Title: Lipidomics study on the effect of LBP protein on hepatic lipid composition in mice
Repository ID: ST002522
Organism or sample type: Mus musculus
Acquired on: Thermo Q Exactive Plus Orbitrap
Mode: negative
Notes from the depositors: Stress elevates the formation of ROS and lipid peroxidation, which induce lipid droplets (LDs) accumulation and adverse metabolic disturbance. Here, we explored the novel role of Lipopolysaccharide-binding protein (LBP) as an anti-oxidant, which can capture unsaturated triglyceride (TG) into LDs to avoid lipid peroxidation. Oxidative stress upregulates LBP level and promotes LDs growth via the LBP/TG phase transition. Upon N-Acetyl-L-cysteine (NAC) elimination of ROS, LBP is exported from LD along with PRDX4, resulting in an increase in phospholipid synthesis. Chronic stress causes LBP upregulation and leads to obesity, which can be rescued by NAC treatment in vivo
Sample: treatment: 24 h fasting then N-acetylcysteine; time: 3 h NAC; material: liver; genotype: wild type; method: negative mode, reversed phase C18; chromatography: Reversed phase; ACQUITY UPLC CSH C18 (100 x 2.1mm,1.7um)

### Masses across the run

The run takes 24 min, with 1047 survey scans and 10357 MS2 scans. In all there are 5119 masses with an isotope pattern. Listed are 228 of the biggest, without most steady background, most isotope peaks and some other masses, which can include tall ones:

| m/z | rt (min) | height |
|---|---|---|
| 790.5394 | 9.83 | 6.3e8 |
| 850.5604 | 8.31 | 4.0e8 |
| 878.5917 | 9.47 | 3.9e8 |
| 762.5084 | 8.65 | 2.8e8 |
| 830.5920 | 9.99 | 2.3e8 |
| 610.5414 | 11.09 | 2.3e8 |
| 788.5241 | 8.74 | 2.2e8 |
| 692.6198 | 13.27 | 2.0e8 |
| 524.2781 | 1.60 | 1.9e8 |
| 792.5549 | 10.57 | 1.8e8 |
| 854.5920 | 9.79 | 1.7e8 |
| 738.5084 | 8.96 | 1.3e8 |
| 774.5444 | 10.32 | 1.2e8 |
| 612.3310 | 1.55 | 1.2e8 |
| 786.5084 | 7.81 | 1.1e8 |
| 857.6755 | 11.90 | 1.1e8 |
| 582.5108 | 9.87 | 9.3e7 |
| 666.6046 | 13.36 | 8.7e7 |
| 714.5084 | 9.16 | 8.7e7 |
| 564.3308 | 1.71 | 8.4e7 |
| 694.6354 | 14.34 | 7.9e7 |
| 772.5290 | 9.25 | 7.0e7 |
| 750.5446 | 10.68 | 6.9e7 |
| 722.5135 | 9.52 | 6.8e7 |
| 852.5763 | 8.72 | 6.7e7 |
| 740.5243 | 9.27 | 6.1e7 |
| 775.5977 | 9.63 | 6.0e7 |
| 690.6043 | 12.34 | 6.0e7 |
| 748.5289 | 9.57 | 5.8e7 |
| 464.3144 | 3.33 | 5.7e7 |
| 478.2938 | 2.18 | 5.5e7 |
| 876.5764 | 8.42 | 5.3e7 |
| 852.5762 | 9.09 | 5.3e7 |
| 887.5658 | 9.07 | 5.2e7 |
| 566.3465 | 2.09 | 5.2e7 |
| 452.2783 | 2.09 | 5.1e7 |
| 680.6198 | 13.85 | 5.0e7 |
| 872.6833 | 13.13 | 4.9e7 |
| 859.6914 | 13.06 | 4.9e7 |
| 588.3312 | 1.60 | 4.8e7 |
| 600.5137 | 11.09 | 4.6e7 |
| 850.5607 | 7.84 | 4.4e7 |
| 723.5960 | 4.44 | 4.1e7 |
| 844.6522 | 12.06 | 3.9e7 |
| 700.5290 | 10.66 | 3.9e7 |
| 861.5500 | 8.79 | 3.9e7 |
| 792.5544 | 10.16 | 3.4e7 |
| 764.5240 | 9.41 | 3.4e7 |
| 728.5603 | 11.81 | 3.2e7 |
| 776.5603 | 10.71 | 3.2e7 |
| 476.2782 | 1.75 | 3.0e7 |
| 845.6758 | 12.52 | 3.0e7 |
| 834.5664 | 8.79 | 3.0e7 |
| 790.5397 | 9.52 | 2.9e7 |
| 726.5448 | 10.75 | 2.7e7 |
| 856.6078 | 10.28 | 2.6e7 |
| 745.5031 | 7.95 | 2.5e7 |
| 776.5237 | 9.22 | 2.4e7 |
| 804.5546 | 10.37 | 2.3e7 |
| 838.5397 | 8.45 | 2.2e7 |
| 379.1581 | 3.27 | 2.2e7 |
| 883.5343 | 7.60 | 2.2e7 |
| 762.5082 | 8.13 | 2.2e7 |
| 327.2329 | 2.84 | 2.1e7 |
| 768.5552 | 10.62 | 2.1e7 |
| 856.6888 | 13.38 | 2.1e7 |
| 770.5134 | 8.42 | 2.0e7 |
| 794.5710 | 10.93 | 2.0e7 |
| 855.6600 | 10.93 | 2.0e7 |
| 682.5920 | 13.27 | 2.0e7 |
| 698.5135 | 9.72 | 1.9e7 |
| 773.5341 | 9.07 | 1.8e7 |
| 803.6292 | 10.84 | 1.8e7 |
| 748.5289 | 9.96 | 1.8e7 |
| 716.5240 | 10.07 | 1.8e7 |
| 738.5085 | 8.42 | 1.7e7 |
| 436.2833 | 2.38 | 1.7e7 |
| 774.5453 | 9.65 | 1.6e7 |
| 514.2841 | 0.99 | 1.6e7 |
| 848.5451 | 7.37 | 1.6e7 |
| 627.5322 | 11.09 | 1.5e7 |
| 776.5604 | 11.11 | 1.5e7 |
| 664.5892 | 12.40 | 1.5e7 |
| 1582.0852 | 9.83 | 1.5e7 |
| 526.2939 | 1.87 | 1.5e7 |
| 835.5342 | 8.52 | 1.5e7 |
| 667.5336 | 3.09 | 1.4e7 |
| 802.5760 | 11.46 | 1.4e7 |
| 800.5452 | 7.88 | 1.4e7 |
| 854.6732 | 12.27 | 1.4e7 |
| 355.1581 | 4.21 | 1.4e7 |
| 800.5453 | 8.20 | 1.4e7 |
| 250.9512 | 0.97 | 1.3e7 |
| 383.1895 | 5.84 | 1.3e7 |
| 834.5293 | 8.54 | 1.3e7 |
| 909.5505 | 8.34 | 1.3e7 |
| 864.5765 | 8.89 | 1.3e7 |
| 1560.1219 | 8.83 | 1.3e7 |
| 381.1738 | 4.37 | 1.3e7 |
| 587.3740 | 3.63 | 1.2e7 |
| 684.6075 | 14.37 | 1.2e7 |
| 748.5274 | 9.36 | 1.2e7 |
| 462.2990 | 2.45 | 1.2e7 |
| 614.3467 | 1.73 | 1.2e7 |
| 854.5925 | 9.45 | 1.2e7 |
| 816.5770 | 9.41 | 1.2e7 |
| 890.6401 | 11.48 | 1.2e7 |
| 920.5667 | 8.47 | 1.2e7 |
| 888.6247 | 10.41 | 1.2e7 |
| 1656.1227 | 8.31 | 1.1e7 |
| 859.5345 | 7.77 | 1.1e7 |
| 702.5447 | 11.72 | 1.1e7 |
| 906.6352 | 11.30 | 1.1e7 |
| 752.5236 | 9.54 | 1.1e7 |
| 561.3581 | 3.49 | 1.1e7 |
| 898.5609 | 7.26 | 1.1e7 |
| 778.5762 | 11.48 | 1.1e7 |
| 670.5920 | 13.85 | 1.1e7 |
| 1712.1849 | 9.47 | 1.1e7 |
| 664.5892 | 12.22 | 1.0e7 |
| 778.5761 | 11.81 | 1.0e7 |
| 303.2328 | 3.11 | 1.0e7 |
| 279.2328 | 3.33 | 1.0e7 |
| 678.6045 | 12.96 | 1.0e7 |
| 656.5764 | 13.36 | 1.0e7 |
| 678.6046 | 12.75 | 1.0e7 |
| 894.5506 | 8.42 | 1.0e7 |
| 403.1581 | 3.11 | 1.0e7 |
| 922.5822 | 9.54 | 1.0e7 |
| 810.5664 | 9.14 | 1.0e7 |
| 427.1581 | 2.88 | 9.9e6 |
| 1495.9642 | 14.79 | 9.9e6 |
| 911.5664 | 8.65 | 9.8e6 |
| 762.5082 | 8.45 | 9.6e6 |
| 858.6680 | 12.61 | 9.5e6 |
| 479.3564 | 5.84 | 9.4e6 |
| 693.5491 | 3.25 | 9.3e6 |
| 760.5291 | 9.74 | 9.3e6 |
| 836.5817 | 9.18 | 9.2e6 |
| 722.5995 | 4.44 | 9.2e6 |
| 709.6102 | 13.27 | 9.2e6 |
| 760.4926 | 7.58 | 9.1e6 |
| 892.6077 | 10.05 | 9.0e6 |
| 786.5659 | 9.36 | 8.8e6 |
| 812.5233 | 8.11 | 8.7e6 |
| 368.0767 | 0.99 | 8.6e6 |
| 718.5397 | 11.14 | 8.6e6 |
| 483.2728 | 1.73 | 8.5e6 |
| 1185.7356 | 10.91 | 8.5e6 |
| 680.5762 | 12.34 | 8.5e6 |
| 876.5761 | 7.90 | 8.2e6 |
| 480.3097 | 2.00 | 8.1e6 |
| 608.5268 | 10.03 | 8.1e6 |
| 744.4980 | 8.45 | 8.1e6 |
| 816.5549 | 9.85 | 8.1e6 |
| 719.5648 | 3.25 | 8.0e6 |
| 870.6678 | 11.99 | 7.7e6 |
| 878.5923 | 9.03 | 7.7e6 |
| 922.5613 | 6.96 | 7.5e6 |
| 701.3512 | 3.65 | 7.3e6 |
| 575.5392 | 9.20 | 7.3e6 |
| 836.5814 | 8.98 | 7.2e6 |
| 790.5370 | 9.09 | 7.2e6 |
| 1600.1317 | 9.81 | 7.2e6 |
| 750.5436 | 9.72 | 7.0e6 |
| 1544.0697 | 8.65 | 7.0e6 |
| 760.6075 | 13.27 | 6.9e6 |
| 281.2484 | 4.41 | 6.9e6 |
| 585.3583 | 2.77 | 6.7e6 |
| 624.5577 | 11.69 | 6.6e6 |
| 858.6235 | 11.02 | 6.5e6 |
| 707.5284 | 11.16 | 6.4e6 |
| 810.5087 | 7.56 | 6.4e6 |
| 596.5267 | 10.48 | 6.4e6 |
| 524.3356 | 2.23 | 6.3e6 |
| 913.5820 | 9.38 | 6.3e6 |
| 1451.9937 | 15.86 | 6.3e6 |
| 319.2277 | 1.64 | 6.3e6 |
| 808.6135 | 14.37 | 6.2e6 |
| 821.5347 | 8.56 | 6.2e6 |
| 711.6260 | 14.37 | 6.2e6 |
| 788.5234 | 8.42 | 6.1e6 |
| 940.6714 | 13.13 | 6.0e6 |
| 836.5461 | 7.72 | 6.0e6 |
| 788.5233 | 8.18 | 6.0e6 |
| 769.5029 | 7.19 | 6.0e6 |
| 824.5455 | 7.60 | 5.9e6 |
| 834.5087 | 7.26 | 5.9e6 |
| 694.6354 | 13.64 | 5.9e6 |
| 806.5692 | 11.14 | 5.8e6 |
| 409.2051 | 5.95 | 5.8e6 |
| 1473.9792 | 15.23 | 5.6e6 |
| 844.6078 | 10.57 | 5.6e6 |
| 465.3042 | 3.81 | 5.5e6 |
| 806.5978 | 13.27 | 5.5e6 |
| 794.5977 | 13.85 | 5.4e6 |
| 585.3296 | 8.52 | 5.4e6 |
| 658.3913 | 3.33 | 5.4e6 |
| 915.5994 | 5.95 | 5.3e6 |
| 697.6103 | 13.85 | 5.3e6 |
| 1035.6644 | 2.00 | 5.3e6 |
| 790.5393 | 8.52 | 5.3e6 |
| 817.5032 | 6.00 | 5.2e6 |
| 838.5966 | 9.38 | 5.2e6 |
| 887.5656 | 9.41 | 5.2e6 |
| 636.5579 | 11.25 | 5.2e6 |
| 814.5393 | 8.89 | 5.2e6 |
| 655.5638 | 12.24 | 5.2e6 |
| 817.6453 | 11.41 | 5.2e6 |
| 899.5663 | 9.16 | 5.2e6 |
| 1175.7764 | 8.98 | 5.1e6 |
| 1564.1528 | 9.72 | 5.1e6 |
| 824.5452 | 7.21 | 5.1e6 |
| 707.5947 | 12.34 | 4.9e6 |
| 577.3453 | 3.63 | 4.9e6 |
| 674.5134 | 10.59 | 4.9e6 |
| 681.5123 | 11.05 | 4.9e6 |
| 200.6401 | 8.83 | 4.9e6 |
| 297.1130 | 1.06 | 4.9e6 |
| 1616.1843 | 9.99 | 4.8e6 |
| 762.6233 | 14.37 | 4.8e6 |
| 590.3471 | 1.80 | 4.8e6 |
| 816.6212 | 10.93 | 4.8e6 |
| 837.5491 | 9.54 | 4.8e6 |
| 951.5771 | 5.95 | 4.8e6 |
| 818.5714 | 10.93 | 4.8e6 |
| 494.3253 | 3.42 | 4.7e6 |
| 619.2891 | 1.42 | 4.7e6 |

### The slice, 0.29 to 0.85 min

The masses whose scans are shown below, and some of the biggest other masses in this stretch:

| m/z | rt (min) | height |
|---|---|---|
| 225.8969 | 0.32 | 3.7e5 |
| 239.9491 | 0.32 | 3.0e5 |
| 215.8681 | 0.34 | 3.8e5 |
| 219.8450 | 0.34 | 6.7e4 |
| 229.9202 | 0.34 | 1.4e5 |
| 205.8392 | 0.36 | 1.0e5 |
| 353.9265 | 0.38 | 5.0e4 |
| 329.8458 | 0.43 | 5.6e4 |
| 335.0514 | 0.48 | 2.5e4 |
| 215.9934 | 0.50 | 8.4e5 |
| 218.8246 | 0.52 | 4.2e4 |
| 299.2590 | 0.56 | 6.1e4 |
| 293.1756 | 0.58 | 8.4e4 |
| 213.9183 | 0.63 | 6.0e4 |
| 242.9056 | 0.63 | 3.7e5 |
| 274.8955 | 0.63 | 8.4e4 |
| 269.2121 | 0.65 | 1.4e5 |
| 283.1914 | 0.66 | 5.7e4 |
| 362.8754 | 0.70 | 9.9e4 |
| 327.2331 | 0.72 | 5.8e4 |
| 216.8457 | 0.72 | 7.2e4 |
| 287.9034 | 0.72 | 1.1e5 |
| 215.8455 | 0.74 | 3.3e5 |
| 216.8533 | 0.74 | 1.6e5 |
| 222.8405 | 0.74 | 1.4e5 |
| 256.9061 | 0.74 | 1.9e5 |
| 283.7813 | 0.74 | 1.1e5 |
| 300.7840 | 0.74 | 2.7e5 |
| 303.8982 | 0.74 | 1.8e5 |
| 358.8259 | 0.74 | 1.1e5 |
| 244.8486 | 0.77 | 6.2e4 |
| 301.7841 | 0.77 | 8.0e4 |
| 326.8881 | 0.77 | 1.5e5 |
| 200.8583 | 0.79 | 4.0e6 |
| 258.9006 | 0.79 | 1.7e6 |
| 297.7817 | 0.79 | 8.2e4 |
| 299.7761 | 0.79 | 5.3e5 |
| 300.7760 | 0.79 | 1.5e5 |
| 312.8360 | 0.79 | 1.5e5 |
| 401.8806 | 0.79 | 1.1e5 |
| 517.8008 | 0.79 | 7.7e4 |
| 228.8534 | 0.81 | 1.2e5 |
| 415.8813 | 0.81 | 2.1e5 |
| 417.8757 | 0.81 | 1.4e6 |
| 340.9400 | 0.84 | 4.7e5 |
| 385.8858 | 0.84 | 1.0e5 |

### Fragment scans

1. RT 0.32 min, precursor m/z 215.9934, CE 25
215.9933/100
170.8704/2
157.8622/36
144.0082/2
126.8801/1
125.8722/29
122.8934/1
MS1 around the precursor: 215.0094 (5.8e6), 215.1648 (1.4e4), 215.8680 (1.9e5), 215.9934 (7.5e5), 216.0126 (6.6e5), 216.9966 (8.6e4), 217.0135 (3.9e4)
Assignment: Reads as inorganic or metal-containing ion. A better scan would help confirm this. The spectrum may be mixed.

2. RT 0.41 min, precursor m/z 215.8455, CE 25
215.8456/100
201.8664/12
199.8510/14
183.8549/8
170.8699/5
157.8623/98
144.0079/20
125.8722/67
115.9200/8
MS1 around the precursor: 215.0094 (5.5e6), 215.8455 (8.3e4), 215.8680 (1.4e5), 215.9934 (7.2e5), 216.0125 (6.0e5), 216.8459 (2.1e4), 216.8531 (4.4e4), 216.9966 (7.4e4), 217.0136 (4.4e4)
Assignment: Reads as inorganic or metal-containing ion. The spectrum may be mixed.

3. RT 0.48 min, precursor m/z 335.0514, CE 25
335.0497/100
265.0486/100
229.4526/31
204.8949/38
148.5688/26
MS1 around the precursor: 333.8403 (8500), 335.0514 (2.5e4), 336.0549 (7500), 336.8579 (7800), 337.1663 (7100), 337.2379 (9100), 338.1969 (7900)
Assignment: Tentatively Bisphenol AF, Oc1ccc(C(c2ccc(O)cc2)(C(F)(F)F)C(F)(F)F)cc1 (C15H10F6O2, [M-H]-). Class: Benzene and substituted derivatives. A better scan would help confirm this.
Structure candidates for C15H10F6O2 [M-H]-, most likely first: Bisphenol AF, Oc1ccc(C(c2ccc(O)cc2)(C(F)(F)F)C(F)(F)F)cc1: 0.67 | Oc1ccccc1C(c1ccccc1O)(C(F)(F)F)C(F)(F)F: 0.05 | none of these: 0.28

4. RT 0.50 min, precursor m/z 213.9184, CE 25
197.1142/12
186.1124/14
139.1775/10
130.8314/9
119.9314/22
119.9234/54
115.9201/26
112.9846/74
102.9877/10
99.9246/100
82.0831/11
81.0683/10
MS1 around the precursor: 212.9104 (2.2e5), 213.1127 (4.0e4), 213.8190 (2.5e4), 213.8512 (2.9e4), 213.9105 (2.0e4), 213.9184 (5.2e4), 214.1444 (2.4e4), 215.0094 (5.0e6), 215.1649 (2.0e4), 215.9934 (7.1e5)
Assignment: Reads as inorganic or metal-containing ion. The spectrum may be mixed.

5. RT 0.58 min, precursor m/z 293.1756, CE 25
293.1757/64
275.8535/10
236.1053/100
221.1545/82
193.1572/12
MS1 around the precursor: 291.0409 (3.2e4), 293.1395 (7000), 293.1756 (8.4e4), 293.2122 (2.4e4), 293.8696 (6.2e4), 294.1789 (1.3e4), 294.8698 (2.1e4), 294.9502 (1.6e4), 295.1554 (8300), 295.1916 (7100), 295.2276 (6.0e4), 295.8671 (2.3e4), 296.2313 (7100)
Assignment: Ion C17H25O4-, likely [M-H]- of C17H26O4; structure open.

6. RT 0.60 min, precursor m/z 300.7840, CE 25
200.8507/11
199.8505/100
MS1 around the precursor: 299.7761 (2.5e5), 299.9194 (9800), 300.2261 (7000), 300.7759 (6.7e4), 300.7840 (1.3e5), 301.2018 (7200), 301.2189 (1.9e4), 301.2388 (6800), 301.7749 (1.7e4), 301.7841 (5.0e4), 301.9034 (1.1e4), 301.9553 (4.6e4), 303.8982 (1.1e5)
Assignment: Reads as inorganic or metal-containing ion.

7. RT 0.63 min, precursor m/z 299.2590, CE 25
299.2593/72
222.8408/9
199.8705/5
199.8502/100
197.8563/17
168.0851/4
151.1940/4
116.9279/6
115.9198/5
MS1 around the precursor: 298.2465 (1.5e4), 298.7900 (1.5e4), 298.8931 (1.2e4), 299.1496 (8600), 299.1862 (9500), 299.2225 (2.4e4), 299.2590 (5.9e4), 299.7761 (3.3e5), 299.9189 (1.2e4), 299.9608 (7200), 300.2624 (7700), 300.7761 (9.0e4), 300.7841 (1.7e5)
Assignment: Best ion formula, uncertain: C18H35O3-. Another ion of the same compound would help confirm this. Much of the strong signal is not assigned to this ion. The spectrum may be mixed.

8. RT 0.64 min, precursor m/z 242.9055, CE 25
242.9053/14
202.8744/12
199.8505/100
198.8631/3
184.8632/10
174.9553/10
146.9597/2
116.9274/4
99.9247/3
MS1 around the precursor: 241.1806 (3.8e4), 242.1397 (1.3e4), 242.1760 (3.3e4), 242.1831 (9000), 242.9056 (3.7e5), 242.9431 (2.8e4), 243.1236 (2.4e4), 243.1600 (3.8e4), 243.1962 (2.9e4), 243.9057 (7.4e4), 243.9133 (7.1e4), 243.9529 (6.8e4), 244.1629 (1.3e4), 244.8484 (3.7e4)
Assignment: Reads as inorganic or metal-containing ion.

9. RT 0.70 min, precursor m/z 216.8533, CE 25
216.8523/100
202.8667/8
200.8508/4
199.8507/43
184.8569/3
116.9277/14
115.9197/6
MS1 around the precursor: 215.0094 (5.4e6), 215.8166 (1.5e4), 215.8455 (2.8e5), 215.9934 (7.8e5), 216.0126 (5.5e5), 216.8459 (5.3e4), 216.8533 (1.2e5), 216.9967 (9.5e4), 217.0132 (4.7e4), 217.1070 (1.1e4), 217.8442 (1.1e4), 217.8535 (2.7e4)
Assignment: Reads as inorganic or metal-containing ion. The spectrum may be mixed.

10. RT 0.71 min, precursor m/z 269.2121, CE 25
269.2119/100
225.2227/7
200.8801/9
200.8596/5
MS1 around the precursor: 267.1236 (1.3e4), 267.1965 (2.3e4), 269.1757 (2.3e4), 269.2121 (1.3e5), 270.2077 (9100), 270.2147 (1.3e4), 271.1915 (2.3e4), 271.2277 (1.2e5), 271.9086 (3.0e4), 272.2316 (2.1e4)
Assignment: Composition C16H29O3-; not identified further. A better scan would help confirm this.

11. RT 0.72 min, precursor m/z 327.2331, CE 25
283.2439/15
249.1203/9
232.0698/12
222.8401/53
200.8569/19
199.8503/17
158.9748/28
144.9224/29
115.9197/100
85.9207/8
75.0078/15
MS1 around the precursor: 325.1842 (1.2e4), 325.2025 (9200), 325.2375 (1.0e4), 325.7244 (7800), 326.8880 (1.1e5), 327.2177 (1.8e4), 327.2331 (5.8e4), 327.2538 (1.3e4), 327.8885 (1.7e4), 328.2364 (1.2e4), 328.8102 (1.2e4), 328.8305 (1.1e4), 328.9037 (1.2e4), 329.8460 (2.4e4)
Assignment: Composition C22H31O2-; not identified further. May be an in-source fragment. Much of the strong signal is not assigned to this ion. The spectrum may be mixed.

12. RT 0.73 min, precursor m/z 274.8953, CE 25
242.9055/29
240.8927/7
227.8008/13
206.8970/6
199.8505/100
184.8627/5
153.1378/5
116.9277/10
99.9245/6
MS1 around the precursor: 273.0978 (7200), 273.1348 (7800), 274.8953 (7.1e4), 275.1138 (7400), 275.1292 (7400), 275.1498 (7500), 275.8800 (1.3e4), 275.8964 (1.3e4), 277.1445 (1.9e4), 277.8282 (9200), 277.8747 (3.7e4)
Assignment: Reads as inorganic or metal-containing ion.

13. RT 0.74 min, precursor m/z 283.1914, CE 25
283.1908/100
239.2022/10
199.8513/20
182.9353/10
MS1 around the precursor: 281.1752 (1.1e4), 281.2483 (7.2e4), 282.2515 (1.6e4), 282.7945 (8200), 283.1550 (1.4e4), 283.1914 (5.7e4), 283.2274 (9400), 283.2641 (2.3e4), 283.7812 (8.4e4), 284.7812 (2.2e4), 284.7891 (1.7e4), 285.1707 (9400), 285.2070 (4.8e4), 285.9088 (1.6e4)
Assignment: Best ion formula, uncertain: C16H27O4-. A better scan would help confirm this.

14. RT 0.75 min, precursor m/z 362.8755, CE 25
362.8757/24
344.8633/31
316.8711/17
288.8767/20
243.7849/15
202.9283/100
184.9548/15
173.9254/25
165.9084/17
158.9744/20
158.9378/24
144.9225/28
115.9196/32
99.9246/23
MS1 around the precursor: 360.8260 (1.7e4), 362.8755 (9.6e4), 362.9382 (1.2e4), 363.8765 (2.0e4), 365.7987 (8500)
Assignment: Reads as inorganic or metal-containing ion.

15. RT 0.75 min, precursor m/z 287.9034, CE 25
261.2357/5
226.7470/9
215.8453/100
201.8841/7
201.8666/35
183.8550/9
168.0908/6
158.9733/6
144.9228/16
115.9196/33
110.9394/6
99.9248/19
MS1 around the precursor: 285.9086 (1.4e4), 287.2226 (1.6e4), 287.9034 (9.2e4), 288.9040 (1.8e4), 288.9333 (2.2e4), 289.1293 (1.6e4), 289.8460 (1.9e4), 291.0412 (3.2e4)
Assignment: Reads as inorganic or metal-containing ion.

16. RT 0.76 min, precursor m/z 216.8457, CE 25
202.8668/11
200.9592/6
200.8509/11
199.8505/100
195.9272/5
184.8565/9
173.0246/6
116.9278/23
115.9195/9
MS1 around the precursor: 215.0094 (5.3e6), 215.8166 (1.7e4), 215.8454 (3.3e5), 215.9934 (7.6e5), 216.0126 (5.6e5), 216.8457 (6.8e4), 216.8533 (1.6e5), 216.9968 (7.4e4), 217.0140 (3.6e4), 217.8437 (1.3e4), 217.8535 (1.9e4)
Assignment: Reads as inorganic or metal-containing ion. The spectrum may be mixed.

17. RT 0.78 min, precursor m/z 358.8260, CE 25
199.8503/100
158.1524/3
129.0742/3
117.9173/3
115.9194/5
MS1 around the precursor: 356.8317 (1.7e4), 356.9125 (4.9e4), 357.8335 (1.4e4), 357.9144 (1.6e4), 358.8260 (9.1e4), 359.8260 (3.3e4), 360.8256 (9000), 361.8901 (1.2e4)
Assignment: Reads as inorganic or metal-containing ion.

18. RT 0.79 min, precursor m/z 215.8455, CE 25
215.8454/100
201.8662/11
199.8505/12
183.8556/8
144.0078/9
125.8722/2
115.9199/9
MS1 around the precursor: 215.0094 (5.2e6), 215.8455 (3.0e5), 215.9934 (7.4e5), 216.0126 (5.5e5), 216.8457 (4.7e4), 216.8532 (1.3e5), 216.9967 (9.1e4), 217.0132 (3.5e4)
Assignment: Reads as inorganic or metal-containing ion. The spectrum may be mixed.

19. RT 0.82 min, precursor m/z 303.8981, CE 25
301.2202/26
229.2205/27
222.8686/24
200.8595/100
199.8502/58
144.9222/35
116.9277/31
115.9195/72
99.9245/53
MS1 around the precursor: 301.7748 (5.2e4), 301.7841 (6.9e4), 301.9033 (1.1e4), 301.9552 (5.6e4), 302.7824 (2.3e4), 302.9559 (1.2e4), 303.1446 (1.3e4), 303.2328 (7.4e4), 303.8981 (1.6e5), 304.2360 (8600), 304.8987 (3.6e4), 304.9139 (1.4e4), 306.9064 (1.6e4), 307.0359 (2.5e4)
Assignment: Reads as inorganic or metal-containing ion.

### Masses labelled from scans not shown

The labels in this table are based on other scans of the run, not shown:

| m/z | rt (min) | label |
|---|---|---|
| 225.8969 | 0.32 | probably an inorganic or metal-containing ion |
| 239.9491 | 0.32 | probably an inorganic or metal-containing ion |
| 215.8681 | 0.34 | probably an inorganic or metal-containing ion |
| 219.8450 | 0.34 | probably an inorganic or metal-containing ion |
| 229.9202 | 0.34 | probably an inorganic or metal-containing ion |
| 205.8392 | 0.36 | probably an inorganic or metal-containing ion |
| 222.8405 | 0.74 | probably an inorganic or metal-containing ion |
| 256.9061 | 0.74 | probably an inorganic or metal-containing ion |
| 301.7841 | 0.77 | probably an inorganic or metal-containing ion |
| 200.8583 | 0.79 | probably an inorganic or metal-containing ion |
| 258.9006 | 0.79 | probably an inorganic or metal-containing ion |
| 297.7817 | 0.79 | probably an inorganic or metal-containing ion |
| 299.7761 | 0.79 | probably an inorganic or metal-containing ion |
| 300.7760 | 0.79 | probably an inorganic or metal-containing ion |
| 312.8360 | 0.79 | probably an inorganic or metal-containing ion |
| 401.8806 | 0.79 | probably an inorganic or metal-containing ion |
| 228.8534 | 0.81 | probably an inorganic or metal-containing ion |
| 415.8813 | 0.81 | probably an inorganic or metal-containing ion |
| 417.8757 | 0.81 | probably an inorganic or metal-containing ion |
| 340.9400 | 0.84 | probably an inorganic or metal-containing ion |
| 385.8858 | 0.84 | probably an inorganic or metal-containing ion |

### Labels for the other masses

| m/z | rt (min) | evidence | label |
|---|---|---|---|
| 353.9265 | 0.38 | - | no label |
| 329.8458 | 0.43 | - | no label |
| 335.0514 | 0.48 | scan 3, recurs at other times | tentatively Bisphenol AF, C15H10F6O2 [M-H]-, usually a lab contaminant (perhaps background, or a peak's tail) |
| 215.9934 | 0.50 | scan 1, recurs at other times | probably an inorganic or metal-containing ion (perhaps background, or a peak's tail) |
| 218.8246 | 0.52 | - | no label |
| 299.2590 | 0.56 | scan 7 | tentatively C18H35O3- (the spectrum may be mixed) |
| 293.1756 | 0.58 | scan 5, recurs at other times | probably C17H26O4 [M-H]- (perhaps background, or a peak's tail) |
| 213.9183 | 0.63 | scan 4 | probably an inorganic or metal-containing ion |
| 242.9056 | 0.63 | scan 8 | probably an inorganic or metal-containing ion |
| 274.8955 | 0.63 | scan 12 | probably an inorganic or metal-containing ion |
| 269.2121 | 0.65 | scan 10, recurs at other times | probably C16H29O3- (perhaps background, or a peak's tail) |
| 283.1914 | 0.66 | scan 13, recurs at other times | tentatively C16H27O4- (perhaps background, or a peak's tail) |
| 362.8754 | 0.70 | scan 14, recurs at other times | probably an inorganic or metal-containing ion (perhaps background, or a peak's tail) |
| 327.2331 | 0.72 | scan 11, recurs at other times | probably C22H31O2- (the spectrum may be mixed) (perhaps background, or a peak's tail) |
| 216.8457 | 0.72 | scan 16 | probably an inorganic or metal-containing ion |
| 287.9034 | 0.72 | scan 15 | probably an inorganic or metal-containing ion |
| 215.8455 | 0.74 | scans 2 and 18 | probably an inorganic or metal-containing ion |
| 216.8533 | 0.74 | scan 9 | probably an inorganic or metal-containing ion |
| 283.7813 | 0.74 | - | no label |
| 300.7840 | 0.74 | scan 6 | probably an inorganic or metal-containing ion |
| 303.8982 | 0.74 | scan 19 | probably an inorganic or metal-containing ion |
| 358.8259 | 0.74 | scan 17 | probably an inorganic or metal-containing ion |
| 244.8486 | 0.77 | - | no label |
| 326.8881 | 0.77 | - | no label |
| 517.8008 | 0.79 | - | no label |